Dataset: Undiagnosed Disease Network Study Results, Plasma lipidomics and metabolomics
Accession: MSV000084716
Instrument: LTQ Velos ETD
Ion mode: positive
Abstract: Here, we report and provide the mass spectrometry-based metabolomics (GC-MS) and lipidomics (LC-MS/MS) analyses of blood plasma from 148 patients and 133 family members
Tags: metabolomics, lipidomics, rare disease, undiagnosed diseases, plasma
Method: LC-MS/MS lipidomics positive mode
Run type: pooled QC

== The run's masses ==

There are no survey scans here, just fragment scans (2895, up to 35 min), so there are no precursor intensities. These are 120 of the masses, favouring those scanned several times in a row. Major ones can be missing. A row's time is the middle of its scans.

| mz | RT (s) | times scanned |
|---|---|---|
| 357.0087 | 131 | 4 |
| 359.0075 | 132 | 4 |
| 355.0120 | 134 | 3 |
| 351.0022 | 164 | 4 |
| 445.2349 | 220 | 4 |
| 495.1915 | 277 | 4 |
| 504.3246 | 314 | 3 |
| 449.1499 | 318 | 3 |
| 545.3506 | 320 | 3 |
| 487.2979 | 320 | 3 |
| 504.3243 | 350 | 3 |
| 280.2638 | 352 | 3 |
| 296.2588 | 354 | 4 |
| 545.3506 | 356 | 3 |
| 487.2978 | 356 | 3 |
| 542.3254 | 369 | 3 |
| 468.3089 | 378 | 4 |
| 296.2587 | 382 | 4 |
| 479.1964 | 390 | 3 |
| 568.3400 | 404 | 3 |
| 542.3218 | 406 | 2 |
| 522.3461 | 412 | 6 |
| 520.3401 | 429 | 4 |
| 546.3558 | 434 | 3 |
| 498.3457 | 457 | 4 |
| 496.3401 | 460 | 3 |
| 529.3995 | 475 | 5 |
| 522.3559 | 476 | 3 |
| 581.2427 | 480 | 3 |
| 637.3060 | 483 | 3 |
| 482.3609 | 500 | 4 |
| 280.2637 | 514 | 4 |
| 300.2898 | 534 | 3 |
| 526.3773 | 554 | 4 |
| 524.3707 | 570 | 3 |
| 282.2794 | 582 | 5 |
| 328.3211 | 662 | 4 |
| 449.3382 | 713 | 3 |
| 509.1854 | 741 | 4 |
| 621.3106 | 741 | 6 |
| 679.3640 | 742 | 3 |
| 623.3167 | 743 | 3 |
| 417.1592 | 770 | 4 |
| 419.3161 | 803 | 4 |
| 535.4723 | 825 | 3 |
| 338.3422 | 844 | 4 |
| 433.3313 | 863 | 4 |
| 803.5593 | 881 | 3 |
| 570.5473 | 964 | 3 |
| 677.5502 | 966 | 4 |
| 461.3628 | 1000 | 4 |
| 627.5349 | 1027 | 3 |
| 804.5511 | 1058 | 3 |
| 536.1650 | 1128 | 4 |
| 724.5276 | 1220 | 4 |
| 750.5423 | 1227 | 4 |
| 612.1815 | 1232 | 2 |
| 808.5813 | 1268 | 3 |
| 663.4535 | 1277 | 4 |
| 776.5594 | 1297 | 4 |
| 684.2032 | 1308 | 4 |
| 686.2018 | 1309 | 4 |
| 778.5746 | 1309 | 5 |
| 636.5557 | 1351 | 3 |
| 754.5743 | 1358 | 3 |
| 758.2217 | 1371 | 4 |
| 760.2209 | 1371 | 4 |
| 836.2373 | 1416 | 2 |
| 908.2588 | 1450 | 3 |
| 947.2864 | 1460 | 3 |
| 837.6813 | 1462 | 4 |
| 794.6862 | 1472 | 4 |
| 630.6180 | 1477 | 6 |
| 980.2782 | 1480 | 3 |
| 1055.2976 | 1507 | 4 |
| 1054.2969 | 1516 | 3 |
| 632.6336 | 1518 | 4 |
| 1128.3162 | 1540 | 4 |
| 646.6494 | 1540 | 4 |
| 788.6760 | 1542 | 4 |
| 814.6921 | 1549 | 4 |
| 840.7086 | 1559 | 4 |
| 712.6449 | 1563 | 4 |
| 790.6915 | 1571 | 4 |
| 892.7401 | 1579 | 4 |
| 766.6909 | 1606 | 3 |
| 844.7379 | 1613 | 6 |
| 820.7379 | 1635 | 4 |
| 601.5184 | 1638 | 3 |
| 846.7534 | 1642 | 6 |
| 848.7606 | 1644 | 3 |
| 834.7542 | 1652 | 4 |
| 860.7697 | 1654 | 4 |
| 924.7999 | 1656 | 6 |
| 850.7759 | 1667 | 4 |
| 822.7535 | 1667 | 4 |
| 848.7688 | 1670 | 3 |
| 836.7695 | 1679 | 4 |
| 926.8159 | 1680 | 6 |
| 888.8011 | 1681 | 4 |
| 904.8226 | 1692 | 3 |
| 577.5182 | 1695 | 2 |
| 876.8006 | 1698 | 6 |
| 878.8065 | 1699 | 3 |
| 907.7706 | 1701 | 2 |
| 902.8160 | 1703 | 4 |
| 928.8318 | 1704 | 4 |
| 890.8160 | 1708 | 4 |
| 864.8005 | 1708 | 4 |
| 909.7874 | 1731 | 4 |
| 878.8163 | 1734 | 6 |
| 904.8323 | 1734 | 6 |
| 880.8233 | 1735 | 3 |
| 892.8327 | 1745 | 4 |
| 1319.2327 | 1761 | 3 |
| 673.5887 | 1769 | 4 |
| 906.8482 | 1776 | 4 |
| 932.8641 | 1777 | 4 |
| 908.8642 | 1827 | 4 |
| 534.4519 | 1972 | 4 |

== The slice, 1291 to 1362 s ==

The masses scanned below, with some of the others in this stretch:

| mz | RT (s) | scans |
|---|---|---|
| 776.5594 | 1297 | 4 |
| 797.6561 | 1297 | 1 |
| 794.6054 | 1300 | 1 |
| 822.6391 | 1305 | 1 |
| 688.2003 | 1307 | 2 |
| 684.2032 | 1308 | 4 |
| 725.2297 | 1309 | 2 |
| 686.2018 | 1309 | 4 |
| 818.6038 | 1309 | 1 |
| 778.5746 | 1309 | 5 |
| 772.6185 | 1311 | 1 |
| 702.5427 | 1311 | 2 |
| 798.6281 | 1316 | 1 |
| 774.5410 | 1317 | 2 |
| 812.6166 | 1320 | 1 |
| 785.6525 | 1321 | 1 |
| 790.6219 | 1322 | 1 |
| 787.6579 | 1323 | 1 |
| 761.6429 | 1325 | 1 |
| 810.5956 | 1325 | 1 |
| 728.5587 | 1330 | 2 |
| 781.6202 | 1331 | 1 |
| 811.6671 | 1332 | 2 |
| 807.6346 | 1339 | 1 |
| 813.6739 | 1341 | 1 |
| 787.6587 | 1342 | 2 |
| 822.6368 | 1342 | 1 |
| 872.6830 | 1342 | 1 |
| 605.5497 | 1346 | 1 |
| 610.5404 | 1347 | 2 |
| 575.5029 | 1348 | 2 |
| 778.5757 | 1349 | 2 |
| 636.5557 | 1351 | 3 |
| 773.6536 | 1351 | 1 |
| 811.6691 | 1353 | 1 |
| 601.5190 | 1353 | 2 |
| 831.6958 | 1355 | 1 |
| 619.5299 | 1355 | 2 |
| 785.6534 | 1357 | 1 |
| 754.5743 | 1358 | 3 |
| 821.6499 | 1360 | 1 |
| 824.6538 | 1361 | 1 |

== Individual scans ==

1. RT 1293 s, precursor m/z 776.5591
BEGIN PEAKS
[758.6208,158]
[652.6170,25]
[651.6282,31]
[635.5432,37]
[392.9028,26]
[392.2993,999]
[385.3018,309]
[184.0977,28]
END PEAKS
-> Tentative composition C45H79NO7P+. This scan alone may not settle the call.

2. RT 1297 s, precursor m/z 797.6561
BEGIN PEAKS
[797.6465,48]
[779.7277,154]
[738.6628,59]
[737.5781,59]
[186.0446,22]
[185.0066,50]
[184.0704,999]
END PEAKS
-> Tentative composition C46H90N2O6P+. This scan alone may not settle the call.

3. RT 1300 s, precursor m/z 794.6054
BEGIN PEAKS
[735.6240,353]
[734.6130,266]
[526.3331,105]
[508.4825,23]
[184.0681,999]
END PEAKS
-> Tentative composition C46H85NO7P+. Much of the strong signal is not assigned to this ion.

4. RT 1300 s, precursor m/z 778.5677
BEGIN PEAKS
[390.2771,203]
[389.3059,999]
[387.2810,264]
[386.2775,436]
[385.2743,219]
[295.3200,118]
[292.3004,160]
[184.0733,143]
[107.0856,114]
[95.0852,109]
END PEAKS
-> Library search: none. Formula: undetermined. Small ions: 107.0856 C8H11+, 95.0852 C7H11+.

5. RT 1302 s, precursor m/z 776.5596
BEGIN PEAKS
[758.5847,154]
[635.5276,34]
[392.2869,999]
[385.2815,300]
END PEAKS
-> Ion formula C45H79NO7P+; adduct and structure open.

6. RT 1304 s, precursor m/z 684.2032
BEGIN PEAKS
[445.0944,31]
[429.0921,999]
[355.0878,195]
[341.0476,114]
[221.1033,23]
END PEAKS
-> Likely siloxane background ion. This scan alone may not settle the call. Confidence 0.93.

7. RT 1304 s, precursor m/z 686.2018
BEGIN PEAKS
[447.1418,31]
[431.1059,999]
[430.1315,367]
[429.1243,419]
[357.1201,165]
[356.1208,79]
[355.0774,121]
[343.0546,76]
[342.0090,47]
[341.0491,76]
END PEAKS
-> Likely siloxane background ion. This scan alone may not settle the call. Confidence 0.93.

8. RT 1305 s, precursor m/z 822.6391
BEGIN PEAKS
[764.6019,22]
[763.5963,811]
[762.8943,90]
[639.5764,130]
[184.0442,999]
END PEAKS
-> Ion C48H89NO7P+, likely [M+H]+ of C48H88NO7P; structure open. This scan alone may not settle the call. Confidence 0.75.
Peak assignments: 763.5963 C46H84O6P+ loss of C2H5NO

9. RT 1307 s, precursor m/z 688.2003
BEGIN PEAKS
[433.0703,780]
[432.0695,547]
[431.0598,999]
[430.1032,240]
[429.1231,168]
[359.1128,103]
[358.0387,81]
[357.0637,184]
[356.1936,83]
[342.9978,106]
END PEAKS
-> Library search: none. Candidate ion formulas, none certain: C29H39NO16P+, score 0.12.

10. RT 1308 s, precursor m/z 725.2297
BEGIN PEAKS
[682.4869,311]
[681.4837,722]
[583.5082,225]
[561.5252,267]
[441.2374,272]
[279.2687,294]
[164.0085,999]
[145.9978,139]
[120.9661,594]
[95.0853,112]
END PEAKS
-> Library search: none. Formula: undetermined. Small ions: 95.0853 C7H11+.

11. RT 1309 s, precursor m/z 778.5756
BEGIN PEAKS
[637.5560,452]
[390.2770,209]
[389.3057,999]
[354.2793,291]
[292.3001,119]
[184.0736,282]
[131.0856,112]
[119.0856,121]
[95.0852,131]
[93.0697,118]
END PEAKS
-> Ion formula C45H81NO7P+; adduct and structure open. Confidence 1.00. Class: Glycerophospholipids.
Peak assignments: 637.5560 C43H73O3+; 390.2770 C20H41NO4P+; 389.3057 C25H41O3+; 354.2793 C24H36NO+; 292.3001 C20H38N+; 184.0736 C5H15NO4P+; 131.0856 C10H11+; 119.0856 C9H11+; 95.0852 C7H11+; 93.0697 C7H9+

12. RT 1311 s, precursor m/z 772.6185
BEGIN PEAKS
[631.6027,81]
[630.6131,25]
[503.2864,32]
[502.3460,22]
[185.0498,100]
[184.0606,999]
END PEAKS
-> Tentative composition C44H87NO7P+. This scan alone may not settle the call. Confidence 0.65.
Peak assignments: 631.6027 C42H79O3+; 184.0606 C8H10NO4+

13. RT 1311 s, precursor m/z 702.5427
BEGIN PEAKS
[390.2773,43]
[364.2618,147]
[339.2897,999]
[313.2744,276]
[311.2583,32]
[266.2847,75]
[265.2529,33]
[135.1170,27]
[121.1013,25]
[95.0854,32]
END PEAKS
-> Ion C39H77NO7P+, likely [M+H]+ of C39H76NO7P; structure open. Confidence 0.99. Class: Glycerophospholipids.
Peak assignments: 390.2773 C20H41NO4P+; 339.2897 C21H39O3+; 313.2744 C19H37O3+; 266.2847 C18H36N+

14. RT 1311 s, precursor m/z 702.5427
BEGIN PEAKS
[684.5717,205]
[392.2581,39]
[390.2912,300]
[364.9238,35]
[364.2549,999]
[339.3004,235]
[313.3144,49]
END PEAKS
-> Ion formula C39H77NO7P+; adduct and structure open. This scan alone may not settle the call.

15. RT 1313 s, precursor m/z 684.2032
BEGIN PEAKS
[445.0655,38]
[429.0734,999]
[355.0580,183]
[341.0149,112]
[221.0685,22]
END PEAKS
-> Likely siloxane background ion. This scan alone may not settle the call. Confidence 0.93.

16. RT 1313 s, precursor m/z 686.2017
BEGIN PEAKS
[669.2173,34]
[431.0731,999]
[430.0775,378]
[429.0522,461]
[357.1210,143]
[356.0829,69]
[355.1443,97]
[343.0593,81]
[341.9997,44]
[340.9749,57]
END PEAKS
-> Likely siloxane background ion. This scan alone may not settle the call. Confidence 0.93.

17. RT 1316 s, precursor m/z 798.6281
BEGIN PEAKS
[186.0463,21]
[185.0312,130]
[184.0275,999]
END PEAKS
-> Tentatively the lipid PC 38:2 (C46H88NO8P, [M+H-H2O]+). What was isolated is the M+2 isotope of that ion. Confidence 0.63.

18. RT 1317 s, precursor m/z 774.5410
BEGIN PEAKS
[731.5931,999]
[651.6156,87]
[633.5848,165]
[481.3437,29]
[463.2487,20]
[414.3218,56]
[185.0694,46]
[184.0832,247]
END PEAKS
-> Tentative composition C43H78NNaO7P+. This scan alone may not settle the call. Much of the strong signal is not assigned to this ion.

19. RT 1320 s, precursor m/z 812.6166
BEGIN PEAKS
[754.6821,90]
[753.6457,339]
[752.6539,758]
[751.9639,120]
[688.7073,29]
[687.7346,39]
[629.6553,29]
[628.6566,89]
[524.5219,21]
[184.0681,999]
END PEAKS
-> Ion formula C46H87NO8P+; adduct and structure open. Much of the strong signal is not assigned to this ion.

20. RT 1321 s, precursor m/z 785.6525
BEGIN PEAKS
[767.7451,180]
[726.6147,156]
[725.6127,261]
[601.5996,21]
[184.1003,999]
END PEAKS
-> Tentatively the lipid SM 40:2;O2 (C45H89N2O6P, [M+H]+). This scan alone may not settle the call. Confidence 0.66.
Peak assignments: 726.6147 C43H85NO5P+ loss of C2H5NO

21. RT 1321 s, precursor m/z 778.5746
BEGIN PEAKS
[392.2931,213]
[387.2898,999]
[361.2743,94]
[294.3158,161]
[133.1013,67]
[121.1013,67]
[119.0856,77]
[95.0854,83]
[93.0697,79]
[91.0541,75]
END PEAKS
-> Ion formula C45H81NO7P+; adduct and structure open. Confidence 1.00. Class: Glycerophospholipids.
Peak assignments: 387.2898 C25H39O3+; 361.2743 C23H37O3+; 294.3158 C20H40N+; 133.1013 C10H13+; 121.1013 C9H13+; 119.0856 C9H11+; 95.0854 C7H11+; 93.0697 C7H9+; 91.0541 C7H7+

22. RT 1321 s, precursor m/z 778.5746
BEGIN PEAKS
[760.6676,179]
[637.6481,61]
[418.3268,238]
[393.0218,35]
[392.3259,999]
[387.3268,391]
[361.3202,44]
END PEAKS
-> Tentative composition C45H81NO7P+. This scan alone may not settle the call.

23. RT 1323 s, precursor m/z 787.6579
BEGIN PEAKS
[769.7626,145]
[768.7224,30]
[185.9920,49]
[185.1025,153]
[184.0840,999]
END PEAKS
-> Tentatively the lipid SM 40:2;O2 (C45H89N2O6P, [M+H]+). What was isolated is the M+2 isotope of that ion. Confidence 0.62.

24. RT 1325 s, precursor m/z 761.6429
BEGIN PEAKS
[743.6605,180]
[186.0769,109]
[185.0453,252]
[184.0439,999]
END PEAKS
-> Tentative composition C43H88N2O6P+. What was isolated is the M+2 isotope of that ion. Confidence 0.51.

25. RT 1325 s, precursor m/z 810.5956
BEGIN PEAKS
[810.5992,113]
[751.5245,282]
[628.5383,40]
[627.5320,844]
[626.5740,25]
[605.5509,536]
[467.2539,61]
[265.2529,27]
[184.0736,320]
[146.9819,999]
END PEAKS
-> Tentative composition C44H86NNaO8P+. This scan alone may not settle the call. Confidence 0.85.
Peak assignments: 810.5992 C44H86NNaO8P+ precursor; 751.5245 C41H77NaO8P+ loss of C3H9N; 467.2539 C23H41NaO6P+; 146.9819 C2H5NaO4P+

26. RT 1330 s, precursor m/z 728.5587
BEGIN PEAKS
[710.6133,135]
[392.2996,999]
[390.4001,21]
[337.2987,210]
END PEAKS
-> Ion formula C41H79NO7P+; adduct and structure open. This scan alone may not settle the call.

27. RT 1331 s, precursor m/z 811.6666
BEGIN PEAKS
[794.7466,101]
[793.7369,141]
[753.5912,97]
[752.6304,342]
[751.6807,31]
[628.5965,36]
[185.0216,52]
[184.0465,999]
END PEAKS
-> Tentative composition C47H92N2O6P+. This scan alone may not settle the call.

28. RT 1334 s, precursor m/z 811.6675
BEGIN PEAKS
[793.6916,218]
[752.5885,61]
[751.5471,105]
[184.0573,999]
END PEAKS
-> Tentative composition C47H92N2O6P+. This scan alone may not settle the call. Much of the strong signal is not assigned to this ion.

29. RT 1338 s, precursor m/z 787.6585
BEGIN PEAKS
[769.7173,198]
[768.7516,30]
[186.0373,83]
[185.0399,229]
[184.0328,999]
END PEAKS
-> Tentative composition C45H90N2O6P+. What was isolated is the M+2 isotope of that ion.

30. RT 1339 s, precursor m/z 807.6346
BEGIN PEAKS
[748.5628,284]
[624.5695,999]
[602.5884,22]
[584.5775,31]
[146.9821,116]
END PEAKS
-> Tentatively the lipid SM 40:2;O2 (C45H89N2O6P, [M+Na]+). Confidence 0.51.
Peak assignments: 748.5628 C42H80NNaO6P+ loss of C3H9N; 146.9821 C2H5NaO4P+

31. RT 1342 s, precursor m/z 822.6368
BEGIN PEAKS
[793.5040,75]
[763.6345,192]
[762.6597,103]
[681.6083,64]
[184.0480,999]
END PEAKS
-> Tentative composition C48H89NO7P+.

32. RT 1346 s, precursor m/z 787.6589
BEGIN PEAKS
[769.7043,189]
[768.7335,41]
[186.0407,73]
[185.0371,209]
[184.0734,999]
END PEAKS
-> Tentatively the lipid SM 40:2;O2 (C45H89N2O6P, [M+H]+). What was isolated is the M+2 isotope of that ion. Confidence 0.63.

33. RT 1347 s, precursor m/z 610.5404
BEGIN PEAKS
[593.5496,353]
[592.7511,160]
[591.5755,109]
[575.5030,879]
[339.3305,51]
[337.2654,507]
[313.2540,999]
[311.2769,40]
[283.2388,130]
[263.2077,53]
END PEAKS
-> Tentative composition C37H72NO5+.
Peak assignments: 575.5030 C37H67O4+ loss of H2O + NH3; 313.2540 C22H33O+

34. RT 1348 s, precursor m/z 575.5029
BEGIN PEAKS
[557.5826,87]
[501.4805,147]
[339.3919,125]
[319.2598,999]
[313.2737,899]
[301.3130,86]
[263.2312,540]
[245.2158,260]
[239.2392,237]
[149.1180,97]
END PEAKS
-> Tentative composition C37H67O4+.

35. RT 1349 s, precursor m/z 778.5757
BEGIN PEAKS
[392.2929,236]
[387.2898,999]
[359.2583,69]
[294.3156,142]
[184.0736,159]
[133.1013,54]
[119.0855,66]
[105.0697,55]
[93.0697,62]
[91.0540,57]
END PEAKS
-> Ion formula C45H81NO7P+; adduct and structure open. Confidence 1.00.
Peak assignments: 387.2898 C25H39O3+; 359.2583 C23H35O3+; 294.3156 C20H40N+; 184.0736 C5H15NO4P+; 133.1013 C10H13+; 119.0855 C9H11+; 105.0697 C8H9+; 93.0697 C7H9+; 91.0540 C7H7+

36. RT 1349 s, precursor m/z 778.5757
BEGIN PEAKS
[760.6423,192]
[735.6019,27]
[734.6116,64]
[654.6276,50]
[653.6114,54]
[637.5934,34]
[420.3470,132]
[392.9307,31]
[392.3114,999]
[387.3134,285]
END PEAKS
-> Ion formula C45H81NO7P+; adduct and structure open. This scan alone may not settle the call.

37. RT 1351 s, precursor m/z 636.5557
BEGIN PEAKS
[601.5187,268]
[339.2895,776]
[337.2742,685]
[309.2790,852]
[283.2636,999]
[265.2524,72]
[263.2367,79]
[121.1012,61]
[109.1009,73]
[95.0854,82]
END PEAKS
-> Fragments are those of a diacylglycerol. Mass fits DG 18:1_18:2, C39H70O5, as [M+NH4]+.
Peak assignments: 601.5187 C39H69O4+ loss of H2O + NH3; 339.2895 C21H39O3+; 337.2742 C21H37O3+; 309.2790 C20H37O2+; 283.2636 C18H35O2+; 265.2524 C18H33O+; 263.2367 C18H31O+; 121.1012 C9H13+; 109.1009 C8H13+; 95.0854 C7H11+

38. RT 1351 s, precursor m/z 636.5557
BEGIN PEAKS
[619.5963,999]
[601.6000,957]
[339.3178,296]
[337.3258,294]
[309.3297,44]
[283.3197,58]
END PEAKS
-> Likely inorganic or metal-containing ion. Confidence 0.80.

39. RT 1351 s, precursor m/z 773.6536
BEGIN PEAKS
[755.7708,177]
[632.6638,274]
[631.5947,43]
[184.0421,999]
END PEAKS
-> Tentative composition C44H90N2O6P+. This scan alone may not settle the call.

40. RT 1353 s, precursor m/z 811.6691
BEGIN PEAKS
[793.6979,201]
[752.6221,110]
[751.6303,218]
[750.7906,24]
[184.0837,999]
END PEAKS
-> Likely the lipid SM 42:3;O2 (C47H91N2O6P, [M+H]+). This scan alone may not settle the call. Confidence 0.73.
Peak assignments: 752.6221 C44H85N2O5P+•; 184.0837 C8H12N2O3+•

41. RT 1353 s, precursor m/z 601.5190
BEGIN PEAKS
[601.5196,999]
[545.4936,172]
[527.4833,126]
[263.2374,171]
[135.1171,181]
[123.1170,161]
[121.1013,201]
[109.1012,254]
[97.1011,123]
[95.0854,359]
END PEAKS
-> Appears at about the same time as scan 37, and together they fit one molecule, C39H70O5, as [M+NH4]+ there and [M+H-H2O]+ here. So this ion is probably C39H69O4+.
Peak assignments: 601.5196 C39H69O4+ precursor; 545.4936 C36H65O3+ loss of C3H4O; 527.4833 C36H63O2+ loss of C3H6O2; 263.2374 C18H31O+; 135.1171 C10H15+; 123.1170 C9H15+; 121.1013 C9H13+; 109.1012 C8H13+; 97.1011 C7H13+; 95.0854 C7H11+

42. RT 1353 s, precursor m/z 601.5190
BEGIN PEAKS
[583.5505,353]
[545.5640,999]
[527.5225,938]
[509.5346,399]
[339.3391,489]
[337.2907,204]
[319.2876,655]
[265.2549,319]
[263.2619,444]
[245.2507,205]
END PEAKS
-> Comes out with scan 37, and together they fit one molecule, C39H70O5, as [M+NH4]+ there and [M+H-H2O]+ here. So this ion is probably C39H69O4+.

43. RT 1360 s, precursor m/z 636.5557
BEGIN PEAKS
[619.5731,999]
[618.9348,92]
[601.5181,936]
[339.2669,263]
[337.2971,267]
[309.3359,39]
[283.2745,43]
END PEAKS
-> Tentative composition C39H74NO5+. Confidence 0.72.
Peak assignments: 601.5181 C39H69O4+ loss of H2O + NH3; 339.2669 C24H35O+

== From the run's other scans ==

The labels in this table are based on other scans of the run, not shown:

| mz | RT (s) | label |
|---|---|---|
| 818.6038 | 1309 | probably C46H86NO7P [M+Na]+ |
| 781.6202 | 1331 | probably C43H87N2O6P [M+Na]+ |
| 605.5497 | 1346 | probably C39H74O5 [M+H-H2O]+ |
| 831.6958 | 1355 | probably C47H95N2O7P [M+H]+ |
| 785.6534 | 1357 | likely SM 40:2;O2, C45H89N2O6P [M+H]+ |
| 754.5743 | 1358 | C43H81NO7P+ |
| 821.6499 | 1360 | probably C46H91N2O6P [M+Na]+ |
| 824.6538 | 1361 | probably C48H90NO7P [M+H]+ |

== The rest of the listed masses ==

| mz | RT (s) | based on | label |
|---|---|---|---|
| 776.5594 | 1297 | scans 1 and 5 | tentatively C45H79NO7P+ |
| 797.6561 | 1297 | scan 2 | tentatively C46H90N2O6P+ |
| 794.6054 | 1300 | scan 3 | tentatively C46H85NO7P+ (the spectrum may be mixed) |
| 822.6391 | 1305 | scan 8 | probably C48H88NO7P [M+H]+ |
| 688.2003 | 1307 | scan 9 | unknown |
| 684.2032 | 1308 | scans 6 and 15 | probably a siloxane background ion |
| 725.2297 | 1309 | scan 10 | unknown |
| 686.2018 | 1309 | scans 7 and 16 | probably a siloxane background ion |
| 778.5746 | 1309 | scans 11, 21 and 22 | C45H81NO7P+ |
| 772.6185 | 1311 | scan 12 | tentatively C44H87NO7P+ |
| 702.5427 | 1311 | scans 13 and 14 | probably C39H76NO7P [M+H]+ |
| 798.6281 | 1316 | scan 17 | perhaps an isotope peak of C46H87NO7P+ |
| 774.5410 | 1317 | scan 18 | tentatively C43H78NNaO7P+ (the spectrum may be mixed) |
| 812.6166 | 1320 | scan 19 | probably C46H87NO8P+ (the spectrum may be mixed) |
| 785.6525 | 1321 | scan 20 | tentatively SM 40:2;O2, C45H89N2O6P [M+H]+ |
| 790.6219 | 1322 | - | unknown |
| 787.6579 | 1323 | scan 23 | perhaps an isotope peak of C45H90N2O6P+ |
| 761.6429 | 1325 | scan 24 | perhaps an isotope peak of C43H88N2O6P+ |
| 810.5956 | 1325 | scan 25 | tentatively C44H86NNaO8P+ |
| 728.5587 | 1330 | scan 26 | probably C41H79NO7P+ |
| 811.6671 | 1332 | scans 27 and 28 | tentatively C47H92N2O6P+ |
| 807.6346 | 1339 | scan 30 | tentatively SM 40:2;O2, C45H89N2O6P [M+Na]+ |
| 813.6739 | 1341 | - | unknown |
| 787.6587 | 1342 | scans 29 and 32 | perhaps an isotope peak of C45H90N2O6P+ |
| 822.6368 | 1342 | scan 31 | tentatively C48H89NO7P+ |
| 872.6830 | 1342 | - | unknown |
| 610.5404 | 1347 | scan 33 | tentatively C37H72NO5+ |
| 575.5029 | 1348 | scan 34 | tentatively C37H67O4+ |
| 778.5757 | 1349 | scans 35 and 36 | C45H81NO7P+ |
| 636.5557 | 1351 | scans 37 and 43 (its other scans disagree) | DG 18:1_18:2, C39H70O5 [M+NH4]+ |
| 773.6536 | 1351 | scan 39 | tentatively C44H90N2O6P+ |
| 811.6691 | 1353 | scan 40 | likely SM 42:3;O2, C47H91N2O6P [M+H]+ |
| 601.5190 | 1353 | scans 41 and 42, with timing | probably [M+H-H2O]+ of the molecule that gives 636.5557 (DG 18:1_18:2) |
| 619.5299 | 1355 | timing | probably [M+H]+ of the molecule that gives 636.5557 (DG 18:1_18:2) |

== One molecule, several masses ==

- At 1351 s, 3 masses probably come from one molecule, DG 18:1_18:2 (C39H70O5): 636.5557 [M+NH4]+, 619.5299 [M+H]+ and 601.5190 [M+H-H2O]+.